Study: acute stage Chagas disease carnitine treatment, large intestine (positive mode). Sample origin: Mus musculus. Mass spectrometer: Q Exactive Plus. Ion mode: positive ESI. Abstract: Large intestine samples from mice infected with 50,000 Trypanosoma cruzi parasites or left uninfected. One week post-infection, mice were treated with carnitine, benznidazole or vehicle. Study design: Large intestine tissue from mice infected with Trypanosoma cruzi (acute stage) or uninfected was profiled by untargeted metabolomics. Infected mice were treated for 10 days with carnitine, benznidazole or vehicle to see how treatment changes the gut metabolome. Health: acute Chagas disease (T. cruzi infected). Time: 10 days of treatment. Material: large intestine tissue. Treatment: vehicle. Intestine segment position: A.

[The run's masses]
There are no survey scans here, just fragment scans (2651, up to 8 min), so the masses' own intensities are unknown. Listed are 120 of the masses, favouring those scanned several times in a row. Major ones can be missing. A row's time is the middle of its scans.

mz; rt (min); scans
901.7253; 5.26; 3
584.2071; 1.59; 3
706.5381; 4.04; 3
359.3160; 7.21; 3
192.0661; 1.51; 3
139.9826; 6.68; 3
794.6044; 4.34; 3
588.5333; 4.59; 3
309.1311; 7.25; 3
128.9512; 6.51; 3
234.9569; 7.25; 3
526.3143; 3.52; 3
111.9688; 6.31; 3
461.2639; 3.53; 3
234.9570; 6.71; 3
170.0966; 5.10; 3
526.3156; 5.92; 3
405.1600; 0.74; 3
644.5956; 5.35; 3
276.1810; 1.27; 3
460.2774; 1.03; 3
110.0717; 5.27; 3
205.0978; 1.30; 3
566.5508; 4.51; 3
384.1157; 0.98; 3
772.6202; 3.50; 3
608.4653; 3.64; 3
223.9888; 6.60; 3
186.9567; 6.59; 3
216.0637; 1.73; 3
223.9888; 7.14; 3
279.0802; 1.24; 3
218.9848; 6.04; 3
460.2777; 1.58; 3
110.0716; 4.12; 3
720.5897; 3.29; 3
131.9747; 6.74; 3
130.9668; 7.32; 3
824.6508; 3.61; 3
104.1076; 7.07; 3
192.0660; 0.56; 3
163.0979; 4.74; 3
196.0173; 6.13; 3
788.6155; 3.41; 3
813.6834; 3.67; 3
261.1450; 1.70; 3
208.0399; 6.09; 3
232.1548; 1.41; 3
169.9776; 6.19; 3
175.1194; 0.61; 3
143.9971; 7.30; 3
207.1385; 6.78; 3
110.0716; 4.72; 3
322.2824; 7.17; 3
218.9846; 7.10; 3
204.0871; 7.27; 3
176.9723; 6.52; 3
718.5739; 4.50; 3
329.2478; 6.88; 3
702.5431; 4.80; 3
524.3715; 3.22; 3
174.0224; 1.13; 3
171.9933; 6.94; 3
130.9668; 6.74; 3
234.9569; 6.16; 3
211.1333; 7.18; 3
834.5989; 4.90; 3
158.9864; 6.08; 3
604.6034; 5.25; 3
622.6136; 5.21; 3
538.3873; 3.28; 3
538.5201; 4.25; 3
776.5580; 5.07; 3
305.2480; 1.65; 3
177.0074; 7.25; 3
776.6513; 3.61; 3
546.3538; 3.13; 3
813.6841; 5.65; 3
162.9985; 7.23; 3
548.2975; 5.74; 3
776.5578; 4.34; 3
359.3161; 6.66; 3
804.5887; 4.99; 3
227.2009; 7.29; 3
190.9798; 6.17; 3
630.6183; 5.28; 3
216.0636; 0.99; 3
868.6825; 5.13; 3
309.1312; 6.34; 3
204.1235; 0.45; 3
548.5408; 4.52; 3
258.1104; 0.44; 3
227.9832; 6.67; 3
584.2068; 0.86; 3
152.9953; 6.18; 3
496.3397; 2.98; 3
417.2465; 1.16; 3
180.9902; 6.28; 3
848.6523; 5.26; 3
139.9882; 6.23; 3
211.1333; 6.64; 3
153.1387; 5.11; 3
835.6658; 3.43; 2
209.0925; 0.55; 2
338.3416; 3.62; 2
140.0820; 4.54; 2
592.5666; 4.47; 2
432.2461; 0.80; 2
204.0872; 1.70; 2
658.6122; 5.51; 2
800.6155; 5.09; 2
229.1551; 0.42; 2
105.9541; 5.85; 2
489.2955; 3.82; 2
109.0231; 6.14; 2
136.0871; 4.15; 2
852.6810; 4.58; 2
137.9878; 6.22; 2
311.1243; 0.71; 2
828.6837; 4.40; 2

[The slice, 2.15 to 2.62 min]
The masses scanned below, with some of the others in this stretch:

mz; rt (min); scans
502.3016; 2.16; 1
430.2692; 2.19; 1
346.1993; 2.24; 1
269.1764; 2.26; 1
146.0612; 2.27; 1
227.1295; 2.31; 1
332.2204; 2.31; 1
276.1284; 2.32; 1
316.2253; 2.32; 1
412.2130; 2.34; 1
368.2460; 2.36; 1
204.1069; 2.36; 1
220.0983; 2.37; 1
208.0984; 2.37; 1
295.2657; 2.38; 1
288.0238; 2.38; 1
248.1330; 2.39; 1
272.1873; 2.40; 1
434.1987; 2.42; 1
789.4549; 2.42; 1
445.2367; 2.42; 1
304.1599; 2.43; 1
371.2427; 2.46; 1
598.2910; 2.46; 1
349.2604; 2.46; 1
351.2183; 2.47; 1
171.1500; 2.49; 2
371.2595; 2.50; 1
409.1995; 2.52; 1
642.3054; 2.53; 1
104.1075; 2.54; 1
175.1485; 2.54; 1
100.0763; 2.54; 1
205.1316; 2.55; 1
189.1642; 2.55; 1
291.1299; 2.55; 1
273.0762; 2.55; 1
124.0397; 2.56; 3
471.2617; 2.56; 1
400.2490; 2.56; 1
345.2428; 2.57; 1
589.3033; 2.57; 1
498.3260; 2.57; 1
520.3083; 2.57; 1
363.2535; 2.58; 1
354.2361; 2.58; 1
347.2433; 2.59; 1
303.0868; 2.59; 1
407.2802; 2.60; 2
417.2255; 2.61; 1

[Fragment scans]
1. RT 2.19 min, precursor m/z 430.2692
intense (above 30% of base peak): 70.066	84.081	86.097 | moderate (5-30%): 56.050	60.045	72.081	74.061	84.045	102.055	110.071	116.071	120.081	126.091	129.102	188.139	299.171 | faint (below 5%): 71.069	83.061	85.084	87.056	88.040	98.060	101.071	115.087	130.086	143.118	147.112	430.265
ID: Fragments with one fitting formula: 120.081 C8H10N+, 116.071 C5H10NO2+, 102.055 C4H8NO2+, 86.097 C5H12N+, 84.081 C5H10N+, 84.045 C4H6NO+, 74.061 C3H8NO+, 72.081 C4H10N+, 70.066 C4H8N+, 60.045 C2H6NO+, 56.050 C3H6N+. Candidate ion formulas, none certain: C24H36N3O4+ 0.16.

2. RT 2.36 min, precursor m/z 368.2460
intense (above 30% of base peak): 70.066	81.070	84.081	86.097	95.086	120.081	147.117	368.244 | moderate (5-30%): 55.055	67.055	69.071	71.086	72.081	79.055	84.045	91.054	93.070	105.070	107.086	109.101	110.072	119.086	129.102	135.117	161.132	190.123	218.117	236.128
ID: Fragments with one fitting formula: 161.132 C12H17+, 147.117 C11H15+, 135.117 C10H15+, 120.081 C8H10N+, 119.086 C9H11+, 109.101 C8H13+, 107.086 C8H11+, 105.070 C8H9+, 95.086 C7H11+, 93.070 C7H9+, 91.054 C7H7+, 86.097 C5H12N+, 84.081 C5H10N+, 84.045 C4H6NO+, 81.070 C6H9+, 79.055 C6H7+, 72.081 C4H10N+, 71.086 C5H11+, 70.066 C4H8N+, 69.071 C5H9+, 67.055 C5H7+, 55.055 C4H7+.

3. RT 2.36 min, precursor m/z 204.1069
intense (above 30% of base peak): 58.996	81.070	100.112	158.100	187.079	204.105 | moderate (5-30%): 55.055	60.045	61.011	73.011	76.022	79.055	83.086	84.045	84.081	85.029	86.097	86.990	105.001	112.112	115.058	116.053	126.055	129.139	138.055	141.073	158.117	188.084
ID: Likely formula C9H17NO2S ([M+H]+, ion C9H18NO2S+).
Ranked candidates for C9H17NO2S [M+H]+: 2-pentyl-1,3-thiazolidine-4-carboxylic acid, CCCCCC1NC(C(=O)O)CS1: 0.37; 2-pentan-2-yl-1,3-thiazolidine-4-carboxylic acid, CCCC(C)C1NC(C(=O)O)CS1: 0.06; CC(C)CCC1NC(C(=O)O)CS1 (in silico): 0.03; none of these: 0.54
Peak formulas, by exact mass: 204.105 = C9H18NO2S+ (precursor); 187.079 = C9H15O2S+ loss of NH3; 158.117 = C8H16NO2+ loss of CH2S; 158.100 = C8H16NS+ loss of CH2O2; 141.073 = C8H13S+ loss of CH5NO2; 126.055 = C6H8NO2+; 116.053 = C5H10NS+ loss of C4H8O2; 115.058 = C6H11S+ loss of C3H7NO2; 112.112 = C7H14N+ loss of C2H4O2S; 105.001 = C3H5O2S+ loss of C6H13N; 100.112 = C6H14N+; 86.990 = C3H3OS+; 86.097 = C5H12N+; 85.029 = C4H5O2+; 84.081 = C5H10N+; 84.045 = C4H6NO+; 83.086 = C6H11+; 81.070 = C6H9+; 79.055 = C6H7+; 76.022 = C2H6NS+; 73.011 = C3H5S+; 61.011 = C2H5S+; 60.045 = C2H6NO+; 58.996 = C2H3S+; 55.055 = C4H7+

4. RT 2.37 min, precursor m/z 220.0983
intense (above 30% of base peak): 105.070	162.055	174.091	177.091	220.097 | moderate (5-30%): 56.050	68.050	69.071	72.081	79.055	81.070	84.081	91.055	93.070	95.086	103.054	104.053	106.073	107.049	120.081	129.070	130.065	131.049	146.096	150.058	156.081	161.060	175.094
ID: The ion is C12H14NO3+. Likely class: Carboxylic acids and derivatives.
Peak formulas, by exact mass: 220.097 = C12H14NO3+ (precursor); 177.091 = C11H13O2+ loss of HNCO; 174.091 = C11H12NO+ loss of CH2O2; 162.055 = C9H8NO2+ loss of C3H6O; 161.060 = C10H9O2+ loss of C2H5NO; 156.081 = C11H10N+ loss of CH2O2 + H2O; 146.096 = C10H12N+ loss of C2H2O3; 131.049 = C9H7O+ loss of C3H7NO2; 130.065 = C9H8N+ loss of C3H6O3; 129.070 = C10H9+ loss of C2H5NO3; 120.081 = C8H10N+; 107.049 = C7H7O+; 105.070 = C8H9+; 103.054 = C8H7+; 95.086 = C7H11+; 93.070 = C7H9+; 91.055 = C7H7+; 84.081 = C5H10N+; 81.070 = C6H9+; 79.055 = C6H7+; 72.081 = C4H10N+; 69.071 = C5H9+; 68.050 = C4H6N+; 56.050 = C3H6N+

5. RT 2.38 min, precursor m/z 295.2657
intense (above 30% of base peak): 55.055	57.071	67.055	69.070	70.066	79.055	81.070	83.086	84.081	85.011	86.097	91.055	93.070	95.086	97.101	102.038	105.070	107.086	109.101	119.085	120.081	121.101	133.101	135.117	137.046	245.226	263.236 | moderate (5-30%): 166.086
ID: Fragments with one fitting formula: 95.086 C7H11+, 93.070 C7H9+, 91.055 C7H7+, 86.097 C5H12N+, 84.081 C5H10N+, 83.086 C6H11+, 81.070 C6H9+, 79.055 C6H7+, 70.066 C4H8N+, 69.070 C5H9+, 67.055 C5H7+, 57.071 C4H9+, 55.055 C4H7+.

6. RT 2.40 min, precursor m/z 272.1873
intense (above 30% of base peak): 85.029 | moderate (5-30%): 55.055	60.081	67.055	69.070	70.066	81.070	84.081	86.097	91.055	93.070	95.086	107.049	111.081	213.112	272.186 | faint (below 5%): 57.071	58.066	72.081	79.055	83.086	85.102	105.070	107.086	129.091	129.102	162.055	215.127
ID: CAR 7:1, C14H25NO4, [M+H]+; acylcarnitine by its class-specific fragments. Double-bond position and branching are not determined.
Peak formulas, by exact mass: 272.186 = C14H26NO4+ (precursor); 215.127 = C11H19O4+ loss of C3H7N; 213.112 = C11H17O4+ loss of C3H9N; 111.081 = C7H11O+; 107.049 = C7H7O+; 105.070 = C8H9+; 95.086 = C7H11+; 93.070 = C7H9+; 91.055 = C7H7+; 86.097 = C5H12N+; 85.029 = C4H5O2+; 84.081 = C5H10N+; 81.070 = C6H9+; 79.055 = C6H7+; 70.066 = C4H8N+; 69.070 = C5H9+; 67.055 = C5H7+; 60.081 = C3H10N+; 55.055 = C4H7+

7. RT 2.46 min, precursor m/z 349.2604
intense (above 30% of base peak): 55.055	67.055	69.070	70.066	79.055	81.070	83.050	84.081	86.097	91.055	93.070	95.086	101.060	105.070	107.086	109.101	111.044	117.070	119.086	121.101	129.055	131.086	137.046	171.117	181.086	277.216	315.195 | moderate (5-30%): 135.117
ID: Fragments with one fitting formula: 171.117 C13H15+, 135.117 C10H15+, 131.086 C10H11+, 121.101 C9H13+, 119.086 C9H11+, 117.070 C9H9+, 109.101 C8H13+, 107.086 C8H11+, 105.070 C8H9+, 101.060 C5H9O2+, 95.086 C7H11+, 93.070 C7H9+, 91.055 C7H7+, 86.097 C5H12N+, 84.081 C5H10N+, 83.050 C5H7O+, 81.070 C6H9+, 79.055 C6H7+, 70.066 C4H8N+, 69.070 C5H9+, 67.055 C5H7+, 55.055 C4H7+. Candidate ion formulas, none certain: C19H33N4O2+ 0.26.

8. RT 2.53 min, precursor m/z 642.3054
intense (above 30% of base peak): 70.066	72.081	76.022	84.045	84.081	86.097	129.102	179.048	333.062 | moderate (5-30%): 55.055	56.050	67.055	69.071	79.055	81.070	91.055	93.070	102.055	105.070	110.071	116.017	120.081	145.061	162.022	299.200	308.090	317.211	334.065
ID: Likely formula C30H47N3O10S ([M+H]+, ion C30H48N3O10S+).
Peak formulas, by exact mass: 317.211 = C20H29O3+; 179.048 = C5H11N2O3S+; 162.022 = C5H8NO3S+; 145.061 = C5H9N2O3+; 129.102 = C6H13N2O+; 120.081 = C8H10N+; 116.017 = C4H6NOS+; 110.071 = C5H8N3+; 105.070 = C8H9+; 102.055 = C4H8NO2+; 93.070 = C7H9+; 91.055 = C7H7+; 86.097 = C5H12N+; 84.081 = C5H10N+; 84.045 = C4H6NO+; 81.070 = C6H9+; 79.055 = C6H7+; 76.022 = C2H6NS+; 72.081 = C4H10N+; 70.066 = C4H8N+; 69.071 = C5H9+; 67.055 = C5H7+; 56.050 = C3H6N+; 55.055 = C4H7+

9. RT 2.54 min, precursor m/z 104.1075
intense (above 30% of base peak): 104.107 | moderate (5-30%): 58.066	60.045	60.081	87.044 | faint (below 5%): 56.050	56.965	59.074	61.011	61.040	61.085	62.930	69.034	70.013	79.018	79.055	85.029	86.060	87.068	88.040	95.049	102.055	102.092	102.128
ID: Best ion formula, uncertain: C5H14NO+. May be an in-source fragment.
Peak formulas, by exact mass: 104.107 = C5H14NO+ (precursor); 60.081 = C3H10N+ loss of C2H4O; 60.045 = C2H6NO+ loss of C3H8; 58.066 = C3H8N+ loss of C2H6O; 56.050 = C3H6N+

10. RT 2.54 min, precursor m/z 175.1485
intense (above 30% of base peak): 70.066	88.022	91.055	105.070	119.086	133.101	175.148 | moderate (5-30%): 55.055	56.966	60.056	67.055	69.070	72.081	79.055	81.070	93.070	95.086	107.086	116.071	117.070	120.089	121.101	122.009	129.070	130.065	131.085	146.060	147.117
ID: Mass differences fit C2H4 to 147.117, C3H6 to 133.101, C4H8 to 119.086, C5H8 to 107.086. Fragments with one fitting formula: 147.117 C11H15+, 133.101 C10H13+, 131.085 C10H11+, 121.101 C9H13+, 119.086 C9H11+, 117.070 C9H9+, 107.086 C8H11+, 105.070 C8H9+, 95.086 C7H11+, 93.070 C7H9+, 91.055 C7H7+, 81.070 C6H9+, 79.055 C6H7+, 69.070 C5H9+, 67.055 C5H7+, 55.055 C4H7+.

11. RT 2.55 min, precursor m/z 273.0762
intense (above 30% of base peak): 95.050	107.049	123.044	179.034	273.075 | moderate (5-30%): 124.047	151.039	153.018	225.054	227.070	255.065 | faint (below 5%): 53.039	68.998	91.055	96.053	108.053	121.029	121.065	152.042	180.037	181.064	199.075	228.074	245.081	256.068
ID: Tentatively BIDD:ER0071, O=C1c2c(O)cc(O)cc2OCC1c1ccc(O)cc1 (C15H12O5, [M+H]+).
Ranked candidates for C15H12O5 [M+H]+: BIDD:ER0071, O=C1c2c(O)cc(O)cc2OCC1c1ccc(O)cc1: 0.52; 6-Hydroxydihydrodaidzein, O=C1c2cc(O)c(O)cc2OCC1c1ccc(O)cc1: 0.18; 8-Hydroxydihydrodaidzein, O=C1c2ccc(O)c(O)c2OCC1c1ccc(O)cc1: 0.05; 7,8-dihydroxy-3-(4-hydroxyphenyl)-3,4-dihydrochromen-2-one, O=C1Oc2c(ccc(O)c2O)CC1c1ccc(O)cc1: 0.04; none of these: 0.21
Peak formulas, by exact mass: 273.075 = C15H13O5+ (precursor); 255.065 = C15H11O4+ loss of H2O; 227.070 = C14H11O3+ loss of CH2O2; 225.054 = C14H9O3+ loss of CH4O2; 179.034 = C9H7O4+ loss of C6H6O; 153.018 = C7H5O4+; 151.039 = C8H7O3+; 123.044 = C7H7O2+; 121.065 = C8H9O+; 121.029 = C7H5O2+; 107.049 = C7H7O+; 95.050 = C6H7O+

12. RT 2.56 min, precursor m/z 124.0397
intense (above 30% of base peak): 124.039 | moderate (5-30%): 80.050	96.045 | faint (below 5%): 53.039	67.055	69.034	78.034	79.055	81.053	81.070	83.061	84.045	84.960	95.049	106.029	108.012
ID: Tentatively nicotinic acid, O=C(O)c1cccnc1 (C6H5NO2, [M+H]+).
Ranked candidates for C6H5NO2 [M+H]+: nicotinic acid, O=C(O)c1cccnc1: 0.66; none of these: 0.34
Peak formulas, by exact mass: 124.039 = C6H6NO2+ (precursor); 106.029 = C6H4NO+ loss of H2O; 96.045 = C5H6NO+ loss of CO; 80.050 = C5H6N+ loss of CO2; 78.034 = C5H4N+ loss of CH2O2; 53.039 = C4H5+ loss of C2HNO2

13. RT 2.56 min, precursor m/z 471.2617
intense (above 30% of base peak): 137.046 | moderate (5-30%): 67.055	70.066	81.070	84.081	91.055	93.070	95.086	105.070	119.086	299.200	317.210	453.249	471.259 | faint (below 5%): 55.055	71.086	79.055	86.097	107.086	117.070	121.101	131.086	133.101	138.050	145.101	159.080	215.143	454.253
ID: Fragments with one fitting formula: 119.086 C9H11+, 105.070 C8H9+, 95.086 C7H11+, 93.070 C7H9+, 91.055 C7H7+, 84.081 C5H10N+, 81.070 C6H9+, 70.066 C4H8N+, 67.055 C5H7+. Candidate ion formulas, none certain: C25H35N4O5+ 0.13; C28H36N2NaO3+ 0.11.

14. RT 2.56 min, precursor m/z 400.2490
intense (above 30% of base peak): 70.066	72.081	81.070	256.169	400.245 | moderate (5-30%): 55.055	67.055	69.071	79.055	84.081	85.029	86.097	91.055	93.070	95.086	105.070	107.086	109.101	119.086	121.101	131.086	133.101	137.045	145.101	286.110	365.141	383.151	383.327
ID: Candidate ion formulas, none certain: C24H34NO4+ 0.73. The first would be C24H33NO4 as [M+H]+. Assuming C24H34NO4+: fragment formulas: 256.169 C17H22NO+, 145.101 C11H13+, 133.101 C10H13+, 131.086 C10H11+, 121.101 C9H13+, 119.086 C9H11+, 109.101 C8H13+, 107.086 C8H11+, 105.070 C8H9+, 95.086 C7H11+, 93.070 C7H9+, 91.055 C7H7+, 86.097 C5H12N+, 85.029 C4H5O2+, 84.081 C5H10N+, 81.070 C6H9+, 79.055 C6H7+, 72.081 C4H10N+, 70.066 C4H8N+, 69.071 C5H9+, 67.055 C5H7+, 55.055 C4H7+.

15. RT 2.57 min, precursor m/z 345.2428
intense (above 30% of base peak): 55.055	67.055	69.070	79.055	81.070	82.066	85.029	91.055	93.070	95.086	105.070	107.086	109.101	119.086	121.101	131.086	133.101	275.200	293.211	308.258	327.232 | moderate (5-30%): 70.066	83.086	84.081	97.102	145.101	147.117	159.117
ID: Mass differences fit H2O to 327.232. Fragments with one fitting formula: 159.117 C12H15+, 147.117 C11H15+, 145.101 C11H13+, 133.101 C10H13+, 131.086 C10H11+, 121.101 C9H13+, 119.086 C9H11+, 109.101 C8H13+, 107.086 C8H11+, 105.070 C8H9+, 97.102 C7H13+, 95.086 C7H11+, 93.070 C7H9+, 91.055 C7H7+, 85.029 C4H5O2+, 84.081 C5H10N+, 83.086 C6H11+, 82.066 C5H8N+, 81.070 C6H9+, 79.055 C6H7+, 70.066 C4H8N+, 69.070 C5H9+, 67.055 C5H7+, 55.055 C4H7+.

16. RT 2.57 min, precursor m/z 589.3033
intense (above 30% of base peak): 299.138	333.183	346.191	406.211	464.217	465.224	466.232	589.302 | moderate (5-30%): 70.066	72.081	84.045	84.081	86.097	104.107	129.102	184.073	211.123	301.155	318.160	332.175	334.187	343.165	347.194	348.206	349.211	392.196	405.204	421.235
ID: Likely formula C33H40N4O6 ([M+H]+, ion C33H41N4O6+). Likely class: Tetrapyrroles and derivatives.
Ranked candidates for C33H40N4O6 [M+H]+: CC=C1C(=CC2=NC(=Cc3[nH]c(CC4NC(=O)C(CC)=C4C)c(C)c3CCC(=O)O)C(CCC(=O)O)=C2C)NC(=O)C1C (in silico): 0.10; none of these: 0.90
Peak formulas, by exact mass: 589.302 = C33H41N4O6+ (precursor); 464.217 = C26H30N3O5+; 421.235 = C22H33N2O6+; 405.204 = C21H29N2O6+; 392.196 = C23H26N3O3+; 348.206 = C22H26N3O+; 346.191 = C22H24N3O+; 343.165 = C19H23N2O4+; 333.183 = C18H25N2O4+; 332.175 = C21H22N3O+; 318.160 = C20H20N3O+; 301.155 = C17H21N2O3+; 299.138 = C17H19N2O3+; 211.123 = C14H15N2+; 129.102 = C6H13N2O+; 104.107 = C5H14NO+; 86.097 = C5H12N+; 84.081 = C5H10N+; 84.045 = C4H6NO+; 72.081 = C4H10N+; 70.066 = C4H8N+

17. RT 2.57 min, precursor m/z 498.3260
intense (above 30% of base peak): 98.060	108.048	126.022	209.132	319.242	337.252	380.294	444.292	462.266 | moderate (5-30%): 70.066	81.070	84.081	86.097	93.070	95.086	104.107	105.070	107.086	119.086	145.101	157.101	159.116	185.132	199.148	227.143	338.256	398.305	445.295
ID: [M+H]+ of C27H47NO5S, probably CC(CCC(=O)NCCS(C)=O)C1CCC2C3C(O)CC4CC(O)CCC4(C)C3CC(O)C12C.
Ranked candidates for C27H47NO5S [M+H]+: CC(CCC(=O)NCCS(C)=O)C1CCC2C3C(O)CC4CC(O)CCC4(C)C3CC(O)C12C: 0.70; none of these: 0.30
Peak formulas, by exact mass: 444.292 = C27H42NO2S+ loss of 3 H2O; 398.305 = C26H40NO2+; 380.294 = C26H38NO+; 337.252 = C24H33O+; 319.242 = C24H31+; 227.143 = C16H19O+; 209.132 = C16H17+; 199.148 = C15H19+; 185.132 = C14H17+; 159.116 = C12H15+; 157.101 = C12H13+; 145.101 = C11H13+; 126.022 = C2H8NO3S+; 119.086 = C9H11+; 108.048 = C3H10NOS+; 107.086 = C8H11+; 105.070 = C8H9+; 104.107 = C5H14NO+; 98.060 = C5H8NO+; 95.086 = C7H11+; 93.070 = C7H9+; 86.097 = C5H12N+; 84.081 = C5H10N+; 81.070 = C6H9+; 70.066 = C4H8N+

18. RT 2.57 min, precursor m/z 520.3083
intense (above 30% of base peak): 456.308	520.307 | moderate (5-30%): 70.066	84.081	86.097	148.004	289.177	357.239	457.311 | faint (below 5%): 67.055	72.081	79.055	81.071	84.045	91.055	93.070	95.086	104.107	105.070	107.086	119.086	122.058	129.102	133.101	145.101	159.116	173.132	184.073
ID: Appears at about the same time as scan 17, and the two masses fit one molecule, C27H47NO5S, as [M+H]+ there and [M+Na]+ here. The ion is then C27H47NNaO5S+.
Ranked candidates for C27H47NO5S [M+Na]+: CC(CCC(=O)NCCS(C)=O)C1CCC2C3C(O)CC4CC(O)CCC4(C)C3CC(O)C12C: 0.07; CC1CCC2(C)C(C1)CC(O)C1C2CCC2(C)C(C(C)CCC(=O)NCCS(=O)(=O)O)CCC12: 0.03; none of these: 0.90
Peak formulas, by exact mass: 520.307 = C27H47NNaO5S+ (precursor); 456.308 = C26H43NNaO4+ loss of CH4OS; 357.239 = C21H34NaO3+; 289.177 = C16H26NaO3+; 173.132 = C13H17+; 145.101 = C11H13+; 133.101 = C10H13+; 122.058 = C5H9NNaO+; 119.086 = C9H11+; 107.086 = C8H11+; 105.070 = C8H9+; 104.107 = C5H14NO+; 95.086 = C7H11+; 93.070 = C7H9+; 91.055 = C7H7+; 86.097 = C5H12N+; 84.081 = C5H10N+; 84.045 = C4H6NO+; 81.071 = C6H9+; 79.055 = C6H7+; 72.081 = C4H10N+; 70.066 = C4H8N+; 67.055 = C5H7+

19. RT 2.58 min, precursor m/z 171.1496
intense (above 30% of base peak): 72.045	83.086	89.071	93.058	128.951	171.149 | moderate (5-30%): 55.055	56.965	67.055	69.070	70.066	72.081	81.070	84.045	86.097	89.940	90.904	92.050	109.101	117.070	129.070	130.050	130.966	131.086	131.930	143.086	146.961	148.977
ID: Likely formula C9H18N2O ([M+H]+, ion C9H19N2O+).
Peak formulas, by exact mass: 171.149 = C9H19N2O+ (precursor); 109.101 = C8H13+ loss of CH6N2O; 93.058 = C6H7N+•; 92.050 = C6H6N+; 89.071 = C3H9N2O+ loss of C6H10; 86.097 = C5H12N+ loss of C4H7NO; 84.045 = C4H6NO+ loss of C5H13N; 83.086 = C6H11+ loss of C3H8N2O; 81.070 = C6H9+ loss of C3H10N2O; 72.081 = C4H10N+ loss of C5H9NO; 72.045 = C3H6NO+ loss of C6H13N; 70.066 = C4H8N+; 69.070 = C5H9+; 67.055 = C5H7+; 55.055 = C4H7+

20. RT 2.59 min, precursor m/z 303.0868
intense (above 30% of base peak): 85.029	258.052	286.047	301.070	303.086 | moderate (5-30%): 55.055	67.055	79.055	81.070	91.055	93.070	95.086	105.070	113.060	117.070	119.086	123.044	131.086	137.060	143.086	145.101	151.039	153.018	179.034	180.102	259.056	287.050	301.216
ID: Likely formula C16H14O6 ([M+H]+, ion C16H15O6+).
Peak formulas, by exact mass: 303.086 = C16H15O6+ (precursor); 258.052 = C14H10O5+•; 179.034 = C9H7O4+; 153.018 = C7H5O4+; 151.039 = C8H7O3+; 143.086 = C11H11+; 137.060 = C8H9O2+; 131.086 = C10H11+; 123.044 = C7H7O2+; 119.086 = C9H11+; 117.070 = C9H9+; 113.060 = C6H9O2+; 105.070 = C8H9+; 93.070 = C7H9+; 91.055 = C7H7+; 85.029 = C4H5O2+; 81.070 = C6H9+; 79.055 = C6H7+; 67.055 = C5H7+; 55.055 = C4H7+

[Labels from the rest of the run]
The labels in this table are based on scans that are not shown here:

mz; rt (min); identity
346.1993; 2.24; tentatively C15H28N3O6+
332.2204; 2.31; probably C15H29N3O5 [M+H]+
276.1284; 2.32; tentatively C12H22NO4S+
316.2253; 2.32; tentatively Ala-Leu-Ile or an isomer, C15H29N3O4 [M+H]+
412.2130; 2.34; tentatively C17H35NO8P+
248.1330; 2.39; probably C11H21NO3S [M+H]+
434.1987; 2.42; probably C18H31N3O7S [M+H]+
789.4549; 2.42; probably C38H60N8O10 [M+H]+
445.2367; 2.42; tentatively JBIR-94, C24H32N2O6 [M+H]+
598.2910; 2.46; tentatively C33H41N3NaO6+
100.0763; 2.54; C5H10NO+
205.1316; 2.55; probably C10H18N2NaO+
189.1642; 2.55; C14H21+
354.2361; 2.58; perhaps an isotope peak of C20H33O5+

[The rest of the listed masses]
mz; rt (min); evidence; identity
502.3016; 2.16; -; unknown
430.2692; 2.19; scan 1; unknown
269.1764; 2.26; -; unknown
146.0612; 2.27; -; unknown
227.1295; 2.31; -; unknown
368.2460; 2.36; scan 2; unknown
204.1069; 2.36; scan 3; probably C9H17NO2S [M+H]+
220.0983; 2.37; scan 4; C12H14NO3+
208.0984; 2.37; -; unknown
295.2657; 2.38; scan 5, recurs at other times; unknown (perhaps background, or a peak's tail)
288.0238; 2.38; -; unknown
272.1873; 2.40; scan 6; CAR 7:1, C14H25NO4 [M+H]+
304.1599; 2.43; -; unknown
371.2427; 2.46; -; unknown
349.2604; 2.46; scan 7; unknown
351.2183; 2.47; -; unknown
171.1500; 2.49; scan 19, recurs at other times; probably C9H18N2O [M+H]+ (perhaps background, or a peak's tail)
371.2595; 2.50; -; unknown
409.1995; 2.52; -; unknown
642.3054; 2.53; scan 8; probably C30H47N3O10S [M+H]+
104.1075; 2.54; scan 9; tentatively C5H14NO+
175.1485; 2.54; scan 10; unknown
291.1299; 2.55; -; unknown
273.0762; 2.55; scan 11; tentatively BIDD:ER0071, C15H12O5 [M+H]+
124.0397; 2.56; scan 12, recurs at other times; tentatively nicotinic acid, C6H5NO2 [M+H]+ (perhaps background, or a peak's tail)
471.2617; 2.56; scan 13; unknown
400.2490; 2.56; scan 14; unknown
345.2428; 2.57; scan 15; unknown
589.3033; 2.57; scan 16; probably C33H40N4O6 [M+H]+
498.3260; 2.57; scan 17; likely CC(CCC(=O)NCCS(C)=O)C1CCC2C3C(O)CC4CC(O)CCC4(C)C3CC(O)C12C, C27H47NO5S [M+H]+
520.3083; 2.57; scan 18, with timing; probably [M+Na]+ of the molecule that gives 498.3260 (C27H47NO5S)
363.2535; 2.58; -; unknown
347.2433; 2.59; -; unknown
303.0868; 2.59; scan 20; probably C16H14O6 [M+H]+
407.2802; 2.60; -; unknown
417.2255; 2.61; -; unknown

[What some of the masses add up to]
- At 2.57 min, 2 masses probably come from one molecule, likely CC(CCC(=O)NCCS(C)=O)C1CCC2C3C(O)CC4CC(O)CCC4(C)C3CC(O)C12C (C27H47NO5S): 498.3260 [M+H]+ and 520.3083 [M+Na]+.